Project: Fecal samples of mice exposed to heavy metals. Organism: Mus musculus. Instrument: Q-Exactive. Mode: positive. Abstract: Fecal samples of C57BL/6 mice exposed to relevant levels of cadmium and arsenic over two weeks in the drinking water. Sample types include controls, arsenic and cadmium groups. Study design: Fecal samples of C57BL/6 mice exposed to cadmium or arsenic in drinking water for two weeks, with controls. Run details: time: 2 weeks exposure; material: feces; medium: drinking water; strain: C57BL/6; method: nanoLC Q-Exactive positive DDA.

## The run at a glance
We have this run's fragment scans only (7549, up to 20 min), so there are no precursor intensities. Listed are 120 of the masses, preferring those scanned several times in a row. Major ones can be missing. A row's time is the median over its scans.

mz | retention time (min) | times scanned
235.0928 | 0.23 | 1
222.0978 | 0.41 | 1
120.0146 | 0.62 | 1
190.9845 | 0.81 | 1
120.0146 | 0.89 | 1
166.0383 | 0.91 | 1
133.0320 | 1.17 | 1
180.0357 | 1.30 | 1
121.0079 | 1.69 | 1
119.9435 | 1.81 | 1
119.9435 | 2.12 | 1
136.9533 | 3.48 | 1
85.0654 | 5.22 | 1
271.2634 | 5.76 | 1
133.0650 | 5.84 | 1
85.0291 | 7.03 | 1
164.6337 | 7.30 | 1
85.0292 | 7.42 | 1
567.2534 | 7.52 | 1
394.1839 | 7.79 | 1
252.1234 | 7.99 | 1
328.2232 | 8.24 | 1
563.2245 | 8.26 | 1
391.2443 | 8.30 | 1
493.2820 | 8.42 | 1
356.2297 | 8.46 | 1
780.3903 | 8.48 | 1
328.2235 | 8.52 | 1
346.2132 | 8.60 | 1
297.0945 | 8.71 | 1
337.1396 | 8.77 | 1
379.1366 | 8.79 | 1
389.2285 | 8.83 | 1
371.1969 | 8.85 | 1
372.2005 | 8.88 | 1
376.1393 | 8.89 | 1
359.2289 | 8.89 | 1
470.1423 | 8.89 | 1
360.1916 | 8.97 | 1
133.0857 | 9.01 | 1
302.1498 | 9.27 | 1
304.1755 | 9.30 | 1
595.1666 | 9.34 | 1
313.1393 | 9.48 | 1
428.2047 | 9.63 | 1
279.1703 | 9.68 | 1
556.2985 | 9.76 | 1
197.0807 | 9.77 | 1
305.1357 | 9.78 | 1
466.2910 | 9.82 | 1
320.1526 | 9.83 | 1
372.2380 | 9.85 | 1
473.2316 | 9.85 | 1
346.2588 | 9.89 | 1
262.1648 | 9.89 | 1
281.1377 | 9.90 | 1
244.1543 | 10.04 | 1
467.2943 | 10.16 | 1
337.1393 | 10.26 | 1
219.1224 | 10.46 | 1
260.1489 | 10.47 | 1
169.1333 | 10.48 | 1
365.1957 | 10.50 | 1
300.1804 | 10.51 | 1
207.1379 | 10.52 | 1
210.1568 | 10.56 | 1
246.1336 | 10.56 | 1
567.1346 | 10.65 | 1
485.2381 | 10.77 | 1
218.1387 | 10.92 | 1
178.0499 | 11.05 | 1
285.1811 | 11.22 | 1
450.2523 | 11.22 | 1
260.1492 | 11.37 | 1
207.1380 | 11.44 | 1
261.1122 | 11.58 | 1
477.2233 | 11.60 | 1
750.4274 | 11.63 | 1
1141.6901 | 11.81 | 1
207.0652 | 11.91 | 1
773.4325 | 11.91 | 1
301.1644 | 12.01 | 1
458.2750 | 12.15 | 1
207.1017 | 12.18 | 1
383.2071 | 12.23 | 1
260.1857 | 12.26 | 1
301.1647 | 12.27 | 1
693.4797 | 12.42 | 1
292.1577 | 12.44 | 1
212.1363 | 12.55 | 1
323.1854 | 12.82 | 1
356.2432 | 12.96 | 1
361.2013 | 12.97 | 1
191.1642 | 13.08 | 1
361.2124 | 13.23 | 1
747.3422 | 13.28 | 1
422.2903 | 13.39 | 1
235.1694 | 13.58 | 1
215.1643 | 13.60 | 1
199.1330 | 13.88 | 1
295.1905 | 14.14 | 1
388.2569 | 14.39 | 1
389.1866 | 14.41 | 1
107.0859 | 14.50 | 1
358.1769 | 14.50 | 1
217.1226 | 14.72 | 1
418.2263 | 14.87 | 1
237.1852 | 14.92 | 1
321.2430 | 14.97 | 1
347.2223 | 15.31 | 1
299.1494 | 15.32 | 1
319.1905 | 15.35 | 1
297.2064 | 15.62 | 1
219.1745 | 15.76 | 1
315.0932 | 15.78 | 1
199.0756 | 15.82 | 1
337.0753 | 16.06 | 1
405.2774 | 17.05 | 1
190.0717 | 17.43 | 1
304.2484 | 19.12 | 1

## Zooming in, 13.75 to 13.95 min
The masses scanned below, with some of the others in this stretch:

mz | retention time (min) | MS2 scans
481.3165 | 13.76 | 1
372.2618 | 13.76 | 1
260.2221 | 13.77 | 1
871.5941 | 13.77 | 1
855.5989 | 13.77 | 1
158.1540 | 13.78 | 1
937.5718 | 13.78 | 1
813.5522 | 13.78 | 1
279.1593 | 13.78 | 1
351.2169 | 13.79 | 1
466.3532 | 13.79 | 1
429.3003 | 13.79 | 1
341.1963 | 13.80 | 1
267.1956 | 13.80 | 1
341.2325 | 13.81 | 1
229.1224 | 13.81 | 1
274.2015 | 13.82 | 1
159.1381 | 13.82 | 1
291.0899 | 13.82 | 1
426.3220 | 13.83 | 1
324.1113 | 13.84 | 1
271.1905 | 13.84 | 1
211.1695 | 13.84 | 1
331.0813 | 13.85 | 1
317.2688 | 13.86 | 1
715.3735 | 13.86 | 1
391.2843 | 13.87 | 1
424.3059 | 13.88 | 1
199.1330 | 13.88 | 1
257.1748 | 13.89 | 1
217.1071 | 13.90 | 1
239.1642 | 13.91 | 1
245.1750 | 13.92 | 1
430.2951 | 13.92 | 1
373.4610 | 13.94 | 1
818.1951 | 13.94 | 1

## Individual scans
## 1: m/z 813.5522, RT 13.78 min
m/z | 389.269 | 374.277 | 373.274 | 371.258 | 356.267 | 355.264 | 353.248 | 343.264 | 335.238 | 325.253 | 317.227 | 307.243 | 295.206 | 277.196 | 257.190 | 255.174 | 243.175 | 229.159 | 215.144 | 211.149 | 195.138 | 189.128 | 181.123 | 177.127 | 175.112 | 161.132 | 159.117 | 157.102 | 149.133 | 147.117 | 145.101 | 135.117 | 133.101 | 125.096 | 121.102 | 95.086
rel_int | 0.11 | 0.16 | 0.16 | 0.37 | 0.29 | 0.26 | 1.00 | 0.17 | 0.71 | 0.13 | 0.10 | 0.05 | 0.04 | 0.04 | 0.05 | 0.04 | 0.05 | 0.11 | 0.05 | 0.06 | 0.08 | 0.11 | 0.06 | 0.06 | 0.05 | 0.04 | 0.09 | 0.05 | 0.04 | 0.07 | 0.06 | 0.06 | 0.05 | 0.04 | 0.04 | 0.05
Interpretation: Composition C48H77O10+; not identified further. Estimated probability 0.92.
Annotated peaks: 389.269: C24H37O4+ | 373.274: C24H37O3+ | 371.258: C24H35O3+ | 355.264: C24H35O2+ | 353.248: C24H33O2+ | 343.264: C23H35O2+ | 335.238: C24H31O+ | 325.253: C23H33O+ | 317.227: C24H29+ | 307.243: C23H31+ | 257.190: C18H25O+ | 243.175: C17H23O+ | 229.159: C16H21O+ | 215.144: C15H19O+ | 211.149: C16H19+ | 195.138: C12H19O2+ | 189.128: C13H17O+ | 181.123: C11H17O2+ | 177.127: C12H17O+ | 175.112: C12H15O+ | 161.132: C12H17+ | 159.117: C12H15+ | 157.102: C12H13+ | 147.117: C11H15+ | 145.101: C11H13+ | 135.117: C10H15+ | 133.101: C10H13+ | 125.096: C8H13O+ | 121.102: C9H13+ | 95.086: C7H11+
Candidates for C24H38O5 [2M+H]+, with the chance of each: CC(CCC(=O)O)C1CCC2C3C(O)C(=O)C4CC(O)CCC4(C)C3CCC12C (0.14) | none of these (0.86)

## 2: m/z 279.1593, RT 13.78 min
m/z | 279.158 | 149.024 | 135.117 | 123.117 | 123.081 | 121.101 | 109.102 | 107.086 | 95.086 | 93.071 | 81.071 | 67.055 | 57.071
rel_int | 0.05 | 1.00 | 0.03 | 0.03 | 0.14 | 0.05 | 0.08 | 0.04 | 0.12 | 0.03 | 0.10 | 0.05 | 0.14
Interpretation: C16H23O4+; most likely C16H22O4 as [M+H]+. No structure assigned. Estimated probability 1.00.
Annotated peaks: 279.158: precursor | 149.024: C8H5O3+ (C8H18O lost) | 123.081: C8H11O+ (C8H12O3 lost) | 121.101: C9H13+ (C7H10O4 lost) | 109.102: C8H13+ (C8H10O4 lost) | 95.086: C7H11+ (C9H12O4 lost) | 81.071: C6H9+ (C10H14O4 lost) | 67.055: C5H7+ | 57.071: C4H9+
Candidates for C16H22O4 [M+H]+, with the chance of each: Dibutyl phthalate, CCCCOC(=O)c1ccccc1C(=O)OCCCC (0.17) | Diisobutyl phthalate, CC(C)COC(=O)c1ccccc1C(=O)OCC(C)C (0.06) | none of these (0.77)

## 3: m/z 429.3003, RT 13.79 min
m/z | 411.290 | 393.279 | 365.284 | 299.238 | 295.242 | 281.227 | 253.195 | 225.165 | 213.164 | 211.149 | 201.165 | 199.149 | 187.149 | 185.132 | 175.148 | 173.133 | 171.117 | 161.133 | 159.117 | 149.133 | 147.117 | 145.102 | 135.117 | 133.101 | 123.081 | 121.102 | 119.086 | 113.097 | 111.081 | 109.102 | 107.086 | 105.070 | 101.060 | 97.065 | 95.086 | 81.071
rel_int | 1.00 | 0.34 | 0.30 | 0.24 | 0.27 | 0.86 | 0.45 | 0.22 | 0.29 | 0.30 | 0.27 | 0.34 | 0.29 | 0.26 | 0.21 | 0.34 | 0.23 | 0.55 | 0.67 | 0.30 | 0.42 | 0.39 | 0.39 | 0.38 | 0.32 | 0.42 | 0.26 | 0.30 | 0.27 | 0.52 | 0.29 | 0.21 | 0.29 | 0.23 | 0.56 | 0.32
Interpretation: Level 3: related to the [M+H-2H2O]+ ion of Muricholic acid, CC(CCC(=O)O)C1CCC2C3C(O)C(O)C4CC(O)CCC4(C)C3CCC12C, with +C3H4O (+56.0262 Da). That gives C27H41O4+. Treat the relationship as a lead only.
Annotated peaks: 411.290: C27H39O3+ (H2O lost) | 393.279: C27H37O2+ (2 H2O lost) | 213.164: C16H21+ | 199.149: C15H19+ | 187.149: C14H19+ | 185.132: C14H17+ | 175.148: C13H19+ | 173.133: C13H17+ | 161.133: C12H17+ | 159.117: C12H15+ | 149.133: C11H17+ | 147.117: C11H15+ | 145.102: C11H13+ | 135.117: C10H15+ | 133.101: C10H13+ | 123.081: C8H11O+ | 121.102: C9H13+ | 119.086: C9H11+ | 111.081: C7H11O+ | 109.102: C8H13+ | 107.086: C8H11+ | 105.070: C8H9+ | 101.060: C5H9O2+ | 95.086: C7H11+ | 81.071: C6H9+

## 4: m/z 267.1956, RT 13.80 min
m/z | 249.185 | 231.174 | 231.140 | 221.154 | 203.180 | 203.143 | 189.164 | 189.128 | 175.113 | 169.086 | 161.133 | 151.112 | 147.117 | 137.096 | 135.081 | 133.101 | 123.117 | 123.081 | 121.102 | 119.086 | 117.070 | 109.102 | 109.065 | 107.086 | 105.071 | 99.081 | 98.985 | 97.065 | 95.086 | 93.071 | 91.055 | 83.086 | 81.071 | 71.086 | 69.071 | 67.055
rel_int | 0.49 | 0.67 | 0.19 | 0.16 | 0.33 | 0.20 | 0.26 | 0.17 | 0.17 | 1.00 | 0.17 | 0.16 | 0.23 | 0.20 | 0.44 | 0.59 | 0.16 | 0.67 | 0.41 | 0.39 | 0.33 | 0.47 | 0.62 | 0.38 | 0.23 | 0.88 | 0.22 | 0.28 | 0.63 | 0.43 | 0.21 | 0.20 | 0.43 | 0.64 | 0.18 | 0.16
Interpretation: Composition C16H27O3+; not identified further. Estimated probability 1.00.
Annotated peaks: 249.185: C16H25O2+ (H2O lost) | 231.174: C16H23O+ (2 H2O lost) | 221.154: C14H21O2+ (C2H6O lost) | 203.180: C15H23+ (CH2O2 + H2O lost) | 203.143: C14H19O+ | 189.164: C14H21+ (C2H6O3 lost) | 189.128: C13H17O+ | 169.086: C9H13O3+ (C7H14 lost) | 161.133: C12H17+ (C4H10O3 lost) | 151.112: C10H15O+ (C6H12O2 lost) | 147.117: C11H15+ (C5H12O3 lost) | 137.096: C9H13O+ (C7H14O2 lost) | 135.081: C9H11O+ (C7H16O2 lost) | 133.101: C10H13+ (C6H14O3 lost) | 123.117: C9H15+ (C7H12O3 lost) | 123.081: C8H11O+ (C8H16O2 lost) | 121.102: C9H13+ (C7H14O3 lost) | 119.086: C9H11+ (C7H16O3 lost) | 117.070: C9H9+ | 109.102: C8H13+ (C8H14O3 lost) | 109.065: C7H9O+ (C9H18O2 lost) | 107.086: C8H11+ (C8H16O3 lost) | 105.071: C8H9+ (C8H18O3 lost) | 99.081: C6H11O+ (C10H16O2 lost) | 97.065: C6H9O+ (C10H18O2 lost) | 95.086: C7H11+ (C9H16O3 lost) | 93.071: C7H9+ (C9H18O3 lost) | 91.055: C7H7+ (C9H20O3 lost) | 83.086: C6H11+ (C10H16O3 lost) | 81.071: C6H9+ (C10H18O3 lost) | 71.086: C5H11+ (C11H16O3 lost) | 69.071: C5H9+ (C11H18O3 lost) | 67.055: C5H7+

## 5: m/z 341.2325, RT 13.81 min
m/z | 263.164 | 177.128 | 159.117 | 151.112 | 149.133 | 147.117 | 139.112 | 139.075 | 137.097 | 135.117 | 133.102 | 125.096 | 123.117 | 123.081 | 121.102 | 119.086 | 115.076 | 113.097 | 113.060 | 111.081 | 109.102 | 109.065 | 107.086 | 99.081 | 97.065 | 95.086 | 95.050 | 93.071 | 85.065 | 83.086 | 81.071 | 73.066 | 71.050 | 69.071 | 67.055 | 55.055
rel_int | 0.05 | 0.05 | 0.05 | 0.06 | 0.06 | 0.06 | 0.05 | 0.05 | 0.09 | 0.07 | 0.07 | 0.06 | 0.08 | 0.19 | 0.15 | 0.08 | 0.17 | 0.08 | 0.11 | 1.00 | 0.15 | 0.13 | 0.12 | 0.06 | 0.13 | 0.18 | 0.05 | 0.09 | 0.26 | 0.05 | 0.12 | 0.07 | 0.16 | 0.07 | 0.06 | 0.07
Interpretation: Composition C19H33O5+; not identified further. Estimated probability 0.98.
Annotated peaks: 263.164: C16H23O3+ | 177.128: C12H17O+ (C7H16O4 lost) | 159.117: C12H15+ | 151.112: C10H15O+ (C9H18O4 lost) | 149.133: C11H17+ (C8H16O5 lost) | 147.117: C11H15+ (C8H18O5 lost) | 139.112: C9H15O+ | 139.075: C8H11O2+ | 137.097: C9H13O+ | 135.117: C10H15+ | 133.102: C10H13+ | 125.096: C8H13O+ | 123.117: C9H15+ | 123.081: C8H11O+ | 121.102: C9H13+ | 119.086: C9H11+ | 115.076: C6H11O2+ | 113.097: C7H13O+ | 113.060: C6H9O2+ | 111.081: C7H11O+ | 109.102: C8H13+ | 109.065: C7H9O+ | 107.086: C8H11+ | 99.081: C6H11O+ | 97.065: C6H9O+ | 95.086: C7H11+ | 95.050: C6H7O+ | 93.071: C7H9+ | 85.065: C5H9O+ | 83.086: C6H11+ | 81.071: C6H9+ | 73.066: C4H9O+ | 71.050: C4H7O+ | 69.071: C5H9+ | 67.055: C5H7+ | 55.055: C4H7+

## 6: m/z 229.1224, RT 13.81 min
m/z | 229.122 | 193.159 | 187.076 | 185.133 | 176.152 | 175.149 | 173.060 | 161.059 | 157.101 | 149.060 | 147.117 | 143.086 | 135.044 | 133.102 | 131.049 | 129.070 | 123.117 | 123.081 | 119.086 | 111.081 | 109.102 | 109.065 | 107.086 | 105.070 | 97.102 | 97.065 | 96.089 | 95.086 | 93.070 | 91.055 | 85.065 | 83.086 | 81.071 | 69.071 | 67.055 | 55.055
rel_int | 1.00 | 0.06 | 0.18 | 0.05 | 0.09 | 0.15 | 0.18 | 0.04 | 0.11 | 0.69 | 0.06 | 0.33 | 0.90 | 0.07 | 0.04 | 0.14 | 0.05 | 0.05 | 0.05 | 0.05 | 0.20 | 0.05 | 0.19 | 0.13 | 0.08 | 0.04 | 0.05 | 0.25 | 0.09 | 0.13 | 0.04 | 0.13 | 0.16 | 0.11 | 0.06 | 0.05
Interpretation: Composition C15H17O2+; not identified further. Estimated probability 0.99.
Annotated peaks: 229.122: precursor | 187.076: C12H11O2+ (C3H6 lost) | 185.133: C14H17+ (CO2 lost) | 173.060: C11H9O2+ (C4H8 lost) | 161.059: C10H9O2+ (C5H8 lost) | 157.101: C12H13+ (C3H4O2 lost) | 149.060: C9H9O2+ (C6H8 lost) | 147.117: C11H15+ (C4H2O2 lost) | 143.086: C11H11+ (C4H6O2 lost) | 135.044: C8H7O2+ (C7H10 lost) | 133.102: C10H13+ (C5H4O2 lost) | 131.049: C9H7O+ (C6H10O lost) | 129.070: C10H9+ (C5H8O2 lost) | 123.081: C8H11O+ (C7H6O lost) | 119.086: C9H11+ (C6H6O2 lost) | 111.081: C7H11O+ (C8H6O lost) | 109.102: C8H13+ (C7H4O2 lost) | 109.065: C7H9O+ (C8H8O lost) | 107.086: C8H11+ (C7H6O2 lost) | 105.070: C8H9+ (C7H8O2 lost) | 97.102: C7H13+ (C8H4O2 lost) | 97.065: C6H9O+ (C9H8O lost) | 95.086: C7H11+ (C8H6O2 lost) | 93.070: C7H9+ (C8H8O2 lost) | 91.055: C7H7+ (C8H10O2 lost) | 85.065: C5H9O+ (C10H8O lost) | 83.086: C6H11+ (C9H6O2 lost) | 81.071: C6H9+ (C9H8O2 lost) | 69.071: C5H9+ (C10H8O2 lost) | 67.055: C5H7+ (C10H10O2 lost) | 55.055: C4H7+ (C11H10O2 lost)

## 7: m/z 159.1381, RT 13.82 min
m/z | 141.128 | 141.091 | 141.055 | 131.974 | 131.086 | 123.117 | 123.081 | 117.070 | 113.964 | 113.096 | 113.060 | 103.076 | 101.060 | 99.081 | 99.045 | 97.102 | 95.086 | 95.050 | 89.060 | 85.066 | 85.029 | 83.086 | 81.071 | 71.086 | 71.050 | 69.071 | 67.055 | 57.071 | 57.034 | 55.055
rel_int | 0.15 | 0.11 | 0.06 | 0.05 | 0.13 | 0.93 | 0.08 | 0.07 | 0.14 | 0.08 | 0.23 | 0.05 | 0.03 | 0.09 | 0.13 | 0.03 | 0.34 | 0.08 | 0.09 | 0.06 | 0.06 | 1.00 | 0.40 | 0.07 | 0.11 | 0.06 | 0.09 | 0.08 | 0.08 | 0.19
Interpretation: C9H19O2+; most likely C9H18O2 as [M+H]+. No structure assigned. Estimated probability 0.98.
Annotated peaks: 141.128: C9H17O+ (H2O lost) | 123.117: C9H15+ (2 H2O lost) | 113.096: C7H13O+ (C2H6O lost) | 103.076: C5H11O2+ (C4H8 lost) | 99.081: C6H11O+ (C3H8O lost) | 95.086: C7H11+ | 85.066: C5H9O+ (C4H10O lost) | 83.086: C6H11+ (C3H8O2 lost) | 81.071: C6H9+ | 71.086: C5H11+ (C4H8O2 lost) | 71.050: C4H7O+ (C5H12O lost) | 69.071: C5H9+ (C4H10O2 lost) | 67.055: C5H7+ | 57.071: C4H9+ (C5H10O2 lost) | 57.034: C3H5O+ (C6H14O lost) | 55.055: C4H7+ (C5H12O2 lost)

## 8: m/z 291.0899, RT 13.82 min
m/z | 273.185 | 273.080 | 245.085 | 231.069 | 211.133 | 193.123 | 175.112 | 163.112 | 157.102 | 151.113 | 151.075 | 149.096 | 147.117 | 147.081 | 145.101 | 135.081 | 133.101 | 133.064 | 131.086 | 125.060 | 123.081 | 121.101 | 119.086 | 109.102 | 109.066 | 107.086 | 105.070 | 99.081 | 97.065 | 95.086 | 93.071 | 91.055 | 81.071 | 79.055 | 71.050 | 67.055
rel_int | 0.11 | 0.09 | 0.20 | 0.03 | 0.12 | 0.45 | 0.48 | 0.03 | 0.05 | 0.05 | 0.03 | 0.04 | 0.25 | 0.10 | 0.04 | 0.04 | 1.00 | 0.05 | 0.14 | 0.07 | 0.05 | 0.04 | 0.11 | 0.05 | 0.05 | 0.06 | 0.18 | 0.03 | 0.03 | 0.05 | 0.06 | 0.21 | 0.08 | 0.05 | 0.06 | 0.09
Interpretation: C12H19O6S+; most likely C12H18O6S as [M+H]+. No structure assigned. Estimated probability 0.76.
Annotated peaks: 273.080: C12H17O5S+ (H2O lost) | 245.085: C11H17O4S+ (CH2O2 lost) | 211.133: C12H19O3+ (SO3 lost) | 193.123: C12H17O2+ (H2O4S lost) | 157.102: C12H13+ | 151.113: C10H15O+ (C2H4O5S lost) | 147.117: C11H15+ (CH4O6S lost) | 147.081: C10H11O+ | 135.081: C9H11O+ (C3H8O5S lost) | 133.101: C10H13+ (C2H6O6S lost) | 133.064: C9H9O+ | 131.086: C10H11+ | 125.060: C7H9O2+ (C5H10O4S lost) | 123.081: C8H11O+ (C4H8O5S lost) | 119.086: C9H11+ (C3H8O6S lost) | 109.102: C8H13+ (C4H6O6S lost) | 109.066: C7H9O+ (C5H10O5S lost) | 107.086: C8H11+ (C4H8O6S lost) | 105.070: C8H9+ (C4H10O6S lost) | 95.086: C7H11+ (C5H8O6S lost) | 93.071: C7H9+ (C5H10O6S lost) | 91.055: C7H7+ | 81.071: C6H9+ | 79.055: C6H7+ | 71.050: C4H7O+ | 67.055: C5H7+

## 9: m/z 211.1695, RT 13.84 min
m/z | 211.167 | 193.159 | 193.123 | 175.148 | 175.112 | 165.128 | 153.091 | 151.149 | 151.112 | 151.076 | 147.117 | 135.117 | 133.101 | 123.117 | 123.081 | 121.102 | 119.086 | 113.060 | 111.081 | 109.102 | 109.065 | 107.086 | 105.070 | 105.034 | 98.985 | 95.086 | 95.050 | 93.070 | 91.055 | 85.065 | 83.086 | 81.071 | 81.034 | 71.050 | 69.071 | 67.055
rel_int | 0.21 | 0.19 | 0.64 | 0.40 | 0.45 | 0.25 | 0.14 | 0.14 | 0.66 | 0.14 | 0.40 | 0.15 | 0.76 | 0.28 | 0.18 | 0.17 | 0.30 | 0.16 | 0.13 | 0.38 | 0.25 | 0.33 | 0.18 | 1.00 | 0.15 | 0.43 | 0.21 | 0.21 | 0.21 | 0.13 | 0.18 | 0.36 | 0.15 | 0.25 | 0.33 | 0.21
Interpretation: C13H23O2+; most likely C13H22O2 as [M+H]+. No structure assigned. Estimated probability 0.90.
Annotated peaks: 193.159: C13H21O+ (H2O lost) | 175.148: C13H19+ (2 H2O lost) | 165.128: C11H17O+ (C2H6O lost) | 153.091: C9H13O2+ (C4H10 lost) | 151.149: C11H19+ (C2H4O2 lost) | 151.112: C10H15O+ (C3H8O lost) | 147.117: C11H15+ | 135.117: C10H15+ (C3H8O2 lost) | 133.101: C10H13+ | 123.117: C9H15+ (C4H8O2 lost) | 123.081: C8H11O+ (C5H12O lost) | 121.102: C9H13+ (C4H10O2 lost) | 113.060: C6H9O2+ (C7H14 lost) | 111.081: C7H11O+ (C6H12O lost) | 109.102: C8H13+ (C5H10O2 lost) | 109.065: C7H9O+ (C6H14O lost) | 107.086: C8H11+ (C5H12O2 lost) | 105.070: C8H9+ | 95.086: C7H11+ (C6H12O2 lost) | 95.050: C6H7O+ (C7H16O lost) | 93.070: C7H9+ (C6H14O2 lost) | 91.055: C7H7+ | 85.065: C5H9O+ (C8H14O lost) | 83.086: C6H11+ (C7H12O2 lost) | 81.071: C6H9+ (C7H14O2 lost) | 81.034: C5H5O+ (C8H18O lost) | 71.050: C4H7O+ (C9H16O lost) | 69.071: C5H9+ (C8H14O2 lost) | 67.055: C5H7+ (C8H16O2 lost)

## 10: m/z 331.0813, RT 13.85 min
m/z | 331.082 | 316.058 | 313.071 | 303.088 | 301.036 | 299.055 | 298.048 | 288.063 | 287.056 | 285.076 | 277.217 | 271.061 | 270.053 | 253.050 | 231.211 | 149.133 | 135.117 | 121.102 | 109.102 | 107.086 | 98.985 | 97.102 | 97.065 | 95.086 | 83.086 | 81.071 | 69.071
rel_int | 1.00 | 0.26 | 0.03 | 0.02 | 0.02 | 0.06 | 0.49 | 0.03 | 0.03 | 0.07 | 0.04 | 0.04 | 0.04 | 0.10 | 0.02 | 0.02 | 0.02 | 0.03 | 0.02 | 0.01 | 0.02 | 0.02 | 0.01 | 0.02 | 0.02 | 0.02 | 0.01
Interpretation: Composition C17H15O7+; not identified further. Estimated probability 1.00.
Annotated peaks: 331.082: precursor | 316.058: C16H12O7+• | 313.071: C17H13O6+ (H2O lost) | 303.088: C16H15O6+ (CO lost) | 301.036: C15H9O7+ (C2H6 lost) | 299.055: C16H11O6+ (CH4O lost) | 298.048: C16H10O6+• | 287.056: C15H11O6+ (C2H4O lost) | 285.076: C16H13O5+ (CH2O2 lost) | 271.061: C15H11O5+ (C2H4O2 lost) | 253.050: C15H9O4+ (C2H6O3 lost) | 81.071: C6H9+

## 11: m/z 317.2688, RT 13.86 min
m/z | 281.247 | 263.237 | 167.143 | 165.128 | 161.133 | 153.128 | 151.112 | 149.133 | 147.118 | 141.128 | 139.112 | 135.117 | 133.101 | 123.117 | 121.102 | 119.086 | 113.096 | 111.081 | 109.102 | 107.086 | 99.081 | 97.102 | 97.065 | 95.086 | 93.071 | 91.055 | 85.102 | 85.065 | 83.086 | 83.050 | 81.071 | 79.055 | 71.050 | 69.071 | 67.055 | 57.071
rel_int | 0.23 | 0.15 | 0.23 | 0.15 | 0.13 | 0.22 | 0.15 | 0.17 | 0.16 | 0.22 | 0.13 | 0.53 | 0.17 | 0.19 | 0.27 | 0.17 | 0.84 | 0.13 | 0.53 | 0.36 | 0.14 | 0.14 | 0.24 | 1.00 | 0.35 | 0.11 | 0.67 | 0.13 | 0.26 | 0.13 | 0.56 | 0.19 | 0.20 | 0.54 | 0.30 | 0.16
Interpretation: C18H37O4+; most likely C18H36O4 as [M+H]+. No structure assigned. Estimated probability 0.98. Likely class: Fatty Acyls.
Annotated peaks: 281.247: C18H33O2+ (2 H2O lost) | 263.237: C18H31O+ (3 H2O lost) | 167.143: C11H19O+ | 165.128: C11H17O+ | 161.133: C12H17+ | 153.128: C10H17O+ | 151.112: C10H15O+ | 149.133: C11H17+ | 147.118: C11H15+ | 141.128: C9H17O+ (C9H20O3 lost) | 139.112: C9H15O+ | 135.117: C10H15+ | 133.101: C10H13+ | 123.117: C9H15+ | 121.102: C9H13+ | 119.086: C9H11+ | 113.096: C7H13O+ | 111.081: C7H11O+ | 109.102: C8H13+ | 107.086: C8H11+ | 99.081: C6H11O+ | 97.102: C7H13+ | 97.065: C6H9O+ | 95.086: C7H11+ | 93.071: C7H9+ | 91.055: C7H7+ | 85.102: C6H13+ | 85.065: C5H9O+ | 83.086: C6H11+ | 83.050: C5H7O+ | 81.071: C6H9+ | 79.055: C6H7+ | 71.050: C4H7O+ | 69.071: C5H9+ | 67.055: C5H7+ | 57.071: C4H9+
Candidates for C18H36O4 [M+H]+, with the chance of each: 9,10-Dihydroxystearic acid, CCCCCCCCC(O)C(O)CCCCCCCC(=O)O (0.06) | 11,12-dihydroxyoctadecanoic acid, CCCCCCC(O)C(O)CCCCCCCCCC(=O)O (0.06) | none of these (0.88)

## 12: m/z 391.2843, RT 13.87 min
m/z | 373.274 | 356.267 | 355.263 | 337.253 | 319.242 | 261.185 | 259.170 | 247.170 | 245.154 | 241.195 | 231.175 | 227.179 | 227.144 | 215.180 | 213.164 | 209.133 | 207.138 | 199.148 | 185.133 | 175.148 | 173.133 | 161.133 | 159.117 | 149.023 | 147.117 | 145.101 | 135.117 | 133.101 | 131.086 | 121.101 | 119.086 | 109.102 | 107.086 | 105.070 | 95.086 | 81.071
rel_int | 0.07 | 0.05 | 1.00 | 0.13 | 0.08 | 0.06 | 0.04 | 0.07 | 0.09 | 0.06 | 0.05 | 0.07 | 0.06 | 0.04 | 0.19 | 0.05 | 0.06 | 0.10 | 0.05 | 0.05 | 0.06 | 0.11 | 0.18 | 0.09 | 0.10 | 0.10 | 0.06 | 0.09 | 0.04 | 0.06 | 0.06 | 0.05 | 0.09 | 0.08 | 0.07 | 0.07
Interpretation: Level 2: cholic acid | C24H40O5 | [M+H-H2O]+ | CC(CCC(=O)O)C1CCC2C3C(O)CC4CC(O)CCC4(C)C3CC(O)C12C Could also be 1,3,12-Trihydroxycholan-24-oic acid (CC(CCC(=O)O)C1CCC2C3CCC4CC(O)CC(O)C4(C)C3CC(O)C12C). Class: Lipids and lipid-like molecules / Steroids and steroid derivatives.
Annotated peaks: 355.263: C24H35O2+ (2 H2O lost) | 337.253: C24H33O+ (3 H2O lost) | 319.242: C24H31+ | 261.185: C17H25O2+ (C7H14O2 lost) | 259.170: C17H23O2+ (C7H16O2 lost) | 247.170: C16H23O2+ (C8H16O2 lost) | 245.154: C16H21O2+ (C8H18O2 lost) | 241.195: C18H25+ (C6H14O4 lost) | 215.180: C16H23+ (C8H16O4 lost) | 213.164: C16H21+ (C8H18O4 lost) | 207.138: C13H19O2+ (C11H20O2 lost) | 199.148: C15H19+ (C9H20O4 lost) | 185.133: C14H17+ | 175.148: C13H19+ | 173.133: C13H17+ | 161.133: C12H17+ | 159.117: C12H15+ | 147.117: C11H15+ | 145.101: C11H13+ | 135.117: C10H15+ | 133.101: C10H13+ | 131.086: C10H11+ | 121.101: C9H13+ | 119.086: C9H11+ | 109.102: C8H13+ | 107.086: C8H11+ | 105.070: C8H9+ | 95.086: C7H11+

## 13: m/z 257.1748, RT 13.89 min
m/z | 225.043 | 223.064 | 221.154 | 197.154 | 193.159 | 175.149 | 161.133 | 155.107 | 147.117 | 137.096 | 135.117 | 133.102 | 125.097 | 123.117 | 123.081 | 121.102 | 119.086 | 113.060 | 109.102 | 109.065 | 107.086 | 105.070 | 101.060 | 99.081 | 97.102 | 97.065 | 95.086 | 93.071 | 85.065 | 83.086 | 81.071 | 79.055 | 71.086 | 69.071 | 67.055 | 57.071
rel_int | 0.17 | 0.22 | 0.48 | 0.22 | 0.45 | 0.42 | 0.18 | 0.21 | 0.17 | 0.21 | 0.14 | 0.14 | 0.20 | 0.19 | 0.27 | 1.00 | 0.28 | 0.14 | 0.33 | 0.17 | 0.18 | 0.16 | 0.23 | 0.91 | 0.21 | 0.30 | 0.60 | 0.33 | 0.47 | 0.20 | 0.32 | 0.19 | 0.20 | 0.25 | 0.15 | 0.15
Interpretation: C14H25O4+; most likely C14H24O4 as [M+H]+. No structure assigned. Estimated probability 0.91.
Annotated peaks: 221.154: C14H21O2+ (2 H2O lost) | 197.154: C12H21O2+ (C2H4O2 lost) | 193.159: C13H21O+ (CH2O2 + H2O lost) | 175.149: C13H19+ | 161.133: C12H17+ | 155.107: C9H15O2+ (C5H10O2 lost) | 147.117: C11H15+ | 137.096: C9H13O+ (C5H12O3 lost) | 135.117: C10H15+ (C4H10O4 lost) | 133.102: C10H13+ | 125.097: C8H13O+ (C6H12O3 lost) | 123.117: C9H15+ (C5H10O4 lost) | 123.081: C8H11O+ (C6H14O3 lost) | 121.102: C9H13+ (C5H12O4 lost) | 119.086: C9H11+ | 113.060: C6H9O2+ (C8H16O2 lost) | 109.102: C8H13+ (C6H12O4 lost) | 109.065: C7H9O+ (C7H16O3 lost) | 107.086: C8H11+ (C6H14O4 lost) | 105.070: C8H9+ | 101.060: C5H9O2+ (C9H16O2 lost) | 99.081: C6H11O+ (C8H14O3 lost) | 97.102: C7H13+ (C7H12O4 lost) | 97.065: C6H9O+ (C8H16O3 lost) | 95.086: C7H11+ (C7H14O4 lost) | 93.071: C7H9+ (C7H16O4 lost) | 85.065: C5H9O+ (C9H16O3 lost) | 83.086: C6H11+ (C8H14O4 lost) | 81.071: C6H9+ (C8H16O4 lost) | 79.055: C6H7+ (C8H18O4 lost) | 71.086: C5H11+ (C9H14O4 lost) | 69.071: C5H9+ (C9H16O4 lost) | 67.055: C5H7+ (C9H18O4 lost) | 57.071: C4H9+

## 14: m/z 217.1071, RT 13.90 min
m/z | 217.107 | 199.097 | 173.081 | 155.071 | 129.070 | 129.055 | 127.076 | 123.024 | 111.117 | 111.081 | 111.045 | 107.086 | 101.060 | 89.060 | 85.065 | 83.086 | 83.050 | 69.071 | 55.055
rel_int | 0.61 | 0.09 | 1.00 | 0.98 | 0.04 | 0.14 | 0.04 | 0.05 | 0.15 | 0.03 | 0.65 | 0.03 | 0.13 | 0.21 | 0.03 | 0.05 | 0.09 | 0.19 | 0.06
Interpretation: Tentatively Lactone G (AA-DEG), O=C1CCCCC(=O)OCCOCCO1 (C10H16O5, [M+H]+). Estimated probability 0.61.
Annotated peaks: 217.107: precursor | 199.097: C10H15O4+ (H2O lost) | 173.081: C8H13O4+ (C2H4O lost) | 155.071: C8H11O3+ (C2H6O2 lost) | 129.055: C6H9O3+ (C4H8O2 lost) | 111.117: C8H15+ (C2H2O5 lost) | 111.045: C6H7O2+ (C4H10O3 lost) | 101.060: C5H9O2+ (C5H8O3 lost) | 89.060: C4H9O2+ (C6H8O3 lost) | 83.086: C6H11+ (C4H6O5 lost) | 83.050: C5H7O+ (C5H10O4 lost) | 69.071: C5H9+ (C5H8O5 lost) | 55.055: C4H7+ (C6H10O5 lost)
Candidates for C10H16O5 [M+H]+, with the chance of each: Lactone G (AA-DEG), O=C1CCCCC(=O)OCCOCCO1 (0.61) | none of these (0.39)

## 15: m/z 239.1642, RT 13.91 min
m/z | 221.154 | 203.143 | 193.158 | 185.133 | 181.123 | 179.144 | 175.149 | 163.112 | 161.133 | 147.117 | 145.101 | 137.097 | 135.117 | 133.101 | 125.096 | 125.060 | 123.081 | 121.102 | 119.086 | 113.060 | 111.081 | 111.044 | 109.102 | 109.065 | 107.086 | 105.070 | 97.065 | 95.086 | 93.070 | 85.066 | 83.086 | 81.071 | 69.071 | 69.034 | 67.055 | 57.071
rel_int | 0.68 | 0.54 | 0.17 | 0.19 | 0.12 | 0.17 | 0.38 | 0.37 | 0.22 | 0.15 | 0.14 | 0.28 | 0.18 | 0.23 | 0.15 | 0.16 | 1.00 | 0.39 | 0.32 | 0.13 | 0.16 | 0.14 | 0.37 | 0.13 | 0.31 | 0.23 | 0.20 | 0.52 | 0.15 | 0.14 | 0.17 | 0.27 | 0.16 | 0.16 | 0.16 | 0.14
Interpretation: Composition C14H23O3+; not identified further. Estimated probability 1.00.
Annotated peaks: 221.154: C14H21O2+ (H2O lost) | 203.143: C14H19O+ (2 H2O lost) | 185.133: C14H17+ (3 H2O lost) | 181.123: C11H17O2+ (C3H6O lost) | 179.144: C12H19O+ (C2H4O2 lost) | 175.149: C13H19+ (CH2O2 + H2O lost) | 163.112: C11H15O+ (C3H8O2 lost) | 161.133: C12H17+ (C2H6O3 lost) | 147.117: C11H15+ (C3H8O3 lost) | 145.101: C11H13+ | 137.097: C9H13O+ (C5H10O2 lost) | 135.117: C10H15+ (C4H8O3 lost) | 133.101: C10H13+ (C4H10O3 lost) | 125.096: C8H13O+ (C6H10O2 lost) | 125.060: C7H9O2+ (C7H14O lost) | 123.081: C8H11O+ (C6H12O2 lost) | 121.102: C9H13+ (C5H10O3 lost) | 119.086: C9H11+ (C5H12O3 lost) | 113.060: C6H9O2+ (C8H14O lost) | 111.081: C7H11O+ (C7H12O2 lost) | 111.044: C6H7O2+ (C8H16O lost) | 109.102: C8H13+ (C6H10O3 lost) | 109.065: C7H9O+ (C7H14O2 lost) | 107.086: C8H11+ (C6H12O3 lost) | 105.070: C8H9+ (C6H14O3 lost) | 97.065: C6H9O+ (C8H14O2 lost) | 95.086: C7H11+ (C7H12O3 lost) | 93.070: C7H9+ (C7H14O3 lost) | 85.066: C5H9O+ (C9H14O2 lost) | 83.086: C6H11+ (C8H12O3 lost) | 81.071: C6H9+ (C8H14O3 lost) | 69.071: C5H9+ (C9H14O3 lost) | 69.034: C4H5O+ (C10H18O2 lost) | 67.055: C5H7+ (C9H16O3 lost) | 57.071: C4H9+ (C10H14O3 lost)

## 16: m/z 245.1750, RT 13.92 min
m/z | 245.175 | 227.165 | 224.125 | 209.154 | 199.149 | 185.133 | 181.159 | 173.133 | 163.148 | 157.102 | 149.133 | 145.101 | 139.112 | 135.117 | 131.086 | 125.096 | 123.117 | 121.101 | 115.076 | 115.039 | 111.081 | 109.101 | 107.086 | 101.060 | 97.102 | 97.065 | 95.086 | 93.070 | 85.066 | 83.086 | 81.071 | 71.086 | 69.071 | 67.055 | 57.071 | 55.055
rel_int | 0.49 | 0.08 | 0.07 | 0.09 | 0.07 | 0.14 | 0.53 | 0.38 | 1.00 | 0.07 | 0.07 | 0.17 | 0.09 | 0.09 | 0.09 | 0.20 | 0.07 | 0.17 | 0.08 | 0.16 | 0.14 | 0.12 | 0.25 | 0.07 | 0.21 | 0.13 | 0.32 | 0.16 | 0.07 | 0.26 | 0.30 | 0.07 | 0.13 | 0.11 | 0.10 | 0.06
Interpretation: C13H25O4+; most likely C13H24O4 as [M+H]+. No structure assigned. Estimated probability 1.00.
Annotated peaks: 245.175: precursor | 227.165: C13H23O3+ (H2O lost) | 209.154: C13H21O2+ (2 H2O lost) | 181.159: C12H21O+ (CH2O2 + H2O lost) | 173.133: C13H17+ | 163.148: C12H19+ | 157.102: C12H13+ | 149.133: C11H17+ | 145.101: C11H13+ | 139.112: C9H15O+ (C4H10O3 lost) | 135.117: C10H15+ | 131.086: C10H11+ | 125.096: C8H13O+ (C5H12O3 lost) | 123.117: C9H15+ (C4H10O4 lost) | 121.101: C9H13+ | 115.076: C6H11O2+ (C7H14O2 lost) | 115.039: C5H7O3+ (C8H18O lost) | 111.081: C7H11O+ (C6H14O3 lost) | 109.101: C8H13+ (C5H12O4 lost) | 107.086: C8H11+ | 101.060: C5H9O2+ (C8H16O2 lost) | 97.102: C7H13+ (C6H12O4 lost) | 97.065: C6H9O+ (C7H16O3 lost) | 95.086: C7H11+ (C6H14O4 lost) | 93.070: C7H9+ | 85.066: C5H9O+ (C8H16O3 lost) | 83.086: C6H11+ (C7H14O4 lost) | 81.071: C6H9+ (C7H16O4 lost) | 71.086: C5H11+ (C8H14O4 lost) | 69.071: C5H9+ (C8H16O4 lost) | 67.055: C5H7+ (C8H18O4 lost) | 57.071: C4H9+ (C9H16O4 lost) | 55.055: C4H7+ (C9H18O4 lost)

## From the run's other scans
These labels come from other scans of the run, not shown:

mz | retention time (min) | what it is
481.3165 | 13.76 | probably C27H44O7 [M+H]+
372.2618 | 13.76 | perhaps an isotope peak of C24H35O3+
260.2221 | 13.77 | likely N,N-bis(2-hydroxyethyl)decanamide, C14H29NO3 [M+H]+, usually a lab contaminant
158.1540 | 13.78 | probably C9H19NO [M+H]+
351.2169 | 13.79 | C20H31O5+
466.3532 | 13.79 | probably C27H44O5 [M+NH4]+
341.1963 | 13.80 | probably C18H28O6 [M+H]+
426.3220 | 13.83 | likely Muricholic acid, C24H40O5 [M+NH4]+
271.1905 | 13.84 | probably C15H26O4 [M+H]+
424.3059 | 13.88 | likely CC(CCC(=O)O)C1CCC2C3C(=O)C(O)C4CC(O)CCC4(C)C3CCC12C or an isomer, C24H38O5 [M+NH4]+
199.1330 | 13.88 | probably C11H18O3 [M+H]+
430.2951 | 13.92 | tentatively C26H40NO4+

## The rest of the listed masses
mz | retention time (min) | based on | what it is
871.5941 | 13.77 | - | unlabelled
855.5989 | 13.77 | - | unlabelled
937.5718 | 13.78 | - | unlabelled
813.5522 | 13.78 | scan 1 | C48H77O10+
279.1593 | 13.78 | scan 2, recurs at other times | probably C16H22O4 [M+H]+ (perhaps background, or a peak's tail)
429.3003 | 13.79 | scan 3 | C27H41O4+
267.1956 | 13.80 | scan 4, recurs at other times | C16H27O3+ (perhaps background, or a peak's tail)
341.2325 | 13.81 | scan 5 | C19H33O5+
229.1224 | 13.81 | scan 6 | C15H17O2+
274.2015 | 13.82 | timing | probably [M+NH4]+ of the molecule that gives 257.1748 (C14H24O4)
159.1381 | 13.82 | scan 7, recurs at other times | probably C9H18O2 [M+H]+ (perhaps background, or a peak's tail)
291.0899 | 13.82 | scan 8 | probably C12H18O6S [M+H]+
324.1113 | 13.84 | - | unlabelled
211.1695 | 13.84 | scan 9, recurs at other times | probably C13H22O2 [M+H]+ (perhaps background, or a peak's tail)
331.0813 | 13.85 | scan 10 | C17H15O7+
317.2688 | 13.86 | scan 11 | probably C18H36O4 [M+H]+
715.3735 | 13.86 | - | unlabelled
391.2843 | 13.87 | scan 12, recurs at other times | putatively cholic acid or an isomer, C24H40O5 [M+H-H2O]+ (perhaps background, or a peak's tail)
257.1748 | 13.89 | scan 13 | probably C14H24O4 [M+H]+
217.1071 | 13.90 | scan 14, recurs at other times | tentatively Lactone G (AA-DEG), C10H16O5 [M+H]+, usually a lab contaminant (perhaps background, or a peak's tail)
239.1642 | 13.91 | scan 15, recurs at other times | C14H23O3+ (perhaps background, or a peak's tail)
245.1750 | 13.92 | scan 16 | probably C13H24O4 [M+H]+
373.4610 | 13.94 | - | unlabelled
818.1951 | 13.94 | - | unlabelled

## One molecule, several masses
- At 13.89 min, 2 masses probably come from one molecule, C14H24O4: 257.1748 [M+H]+ and 274.2015 [M+NH4]+.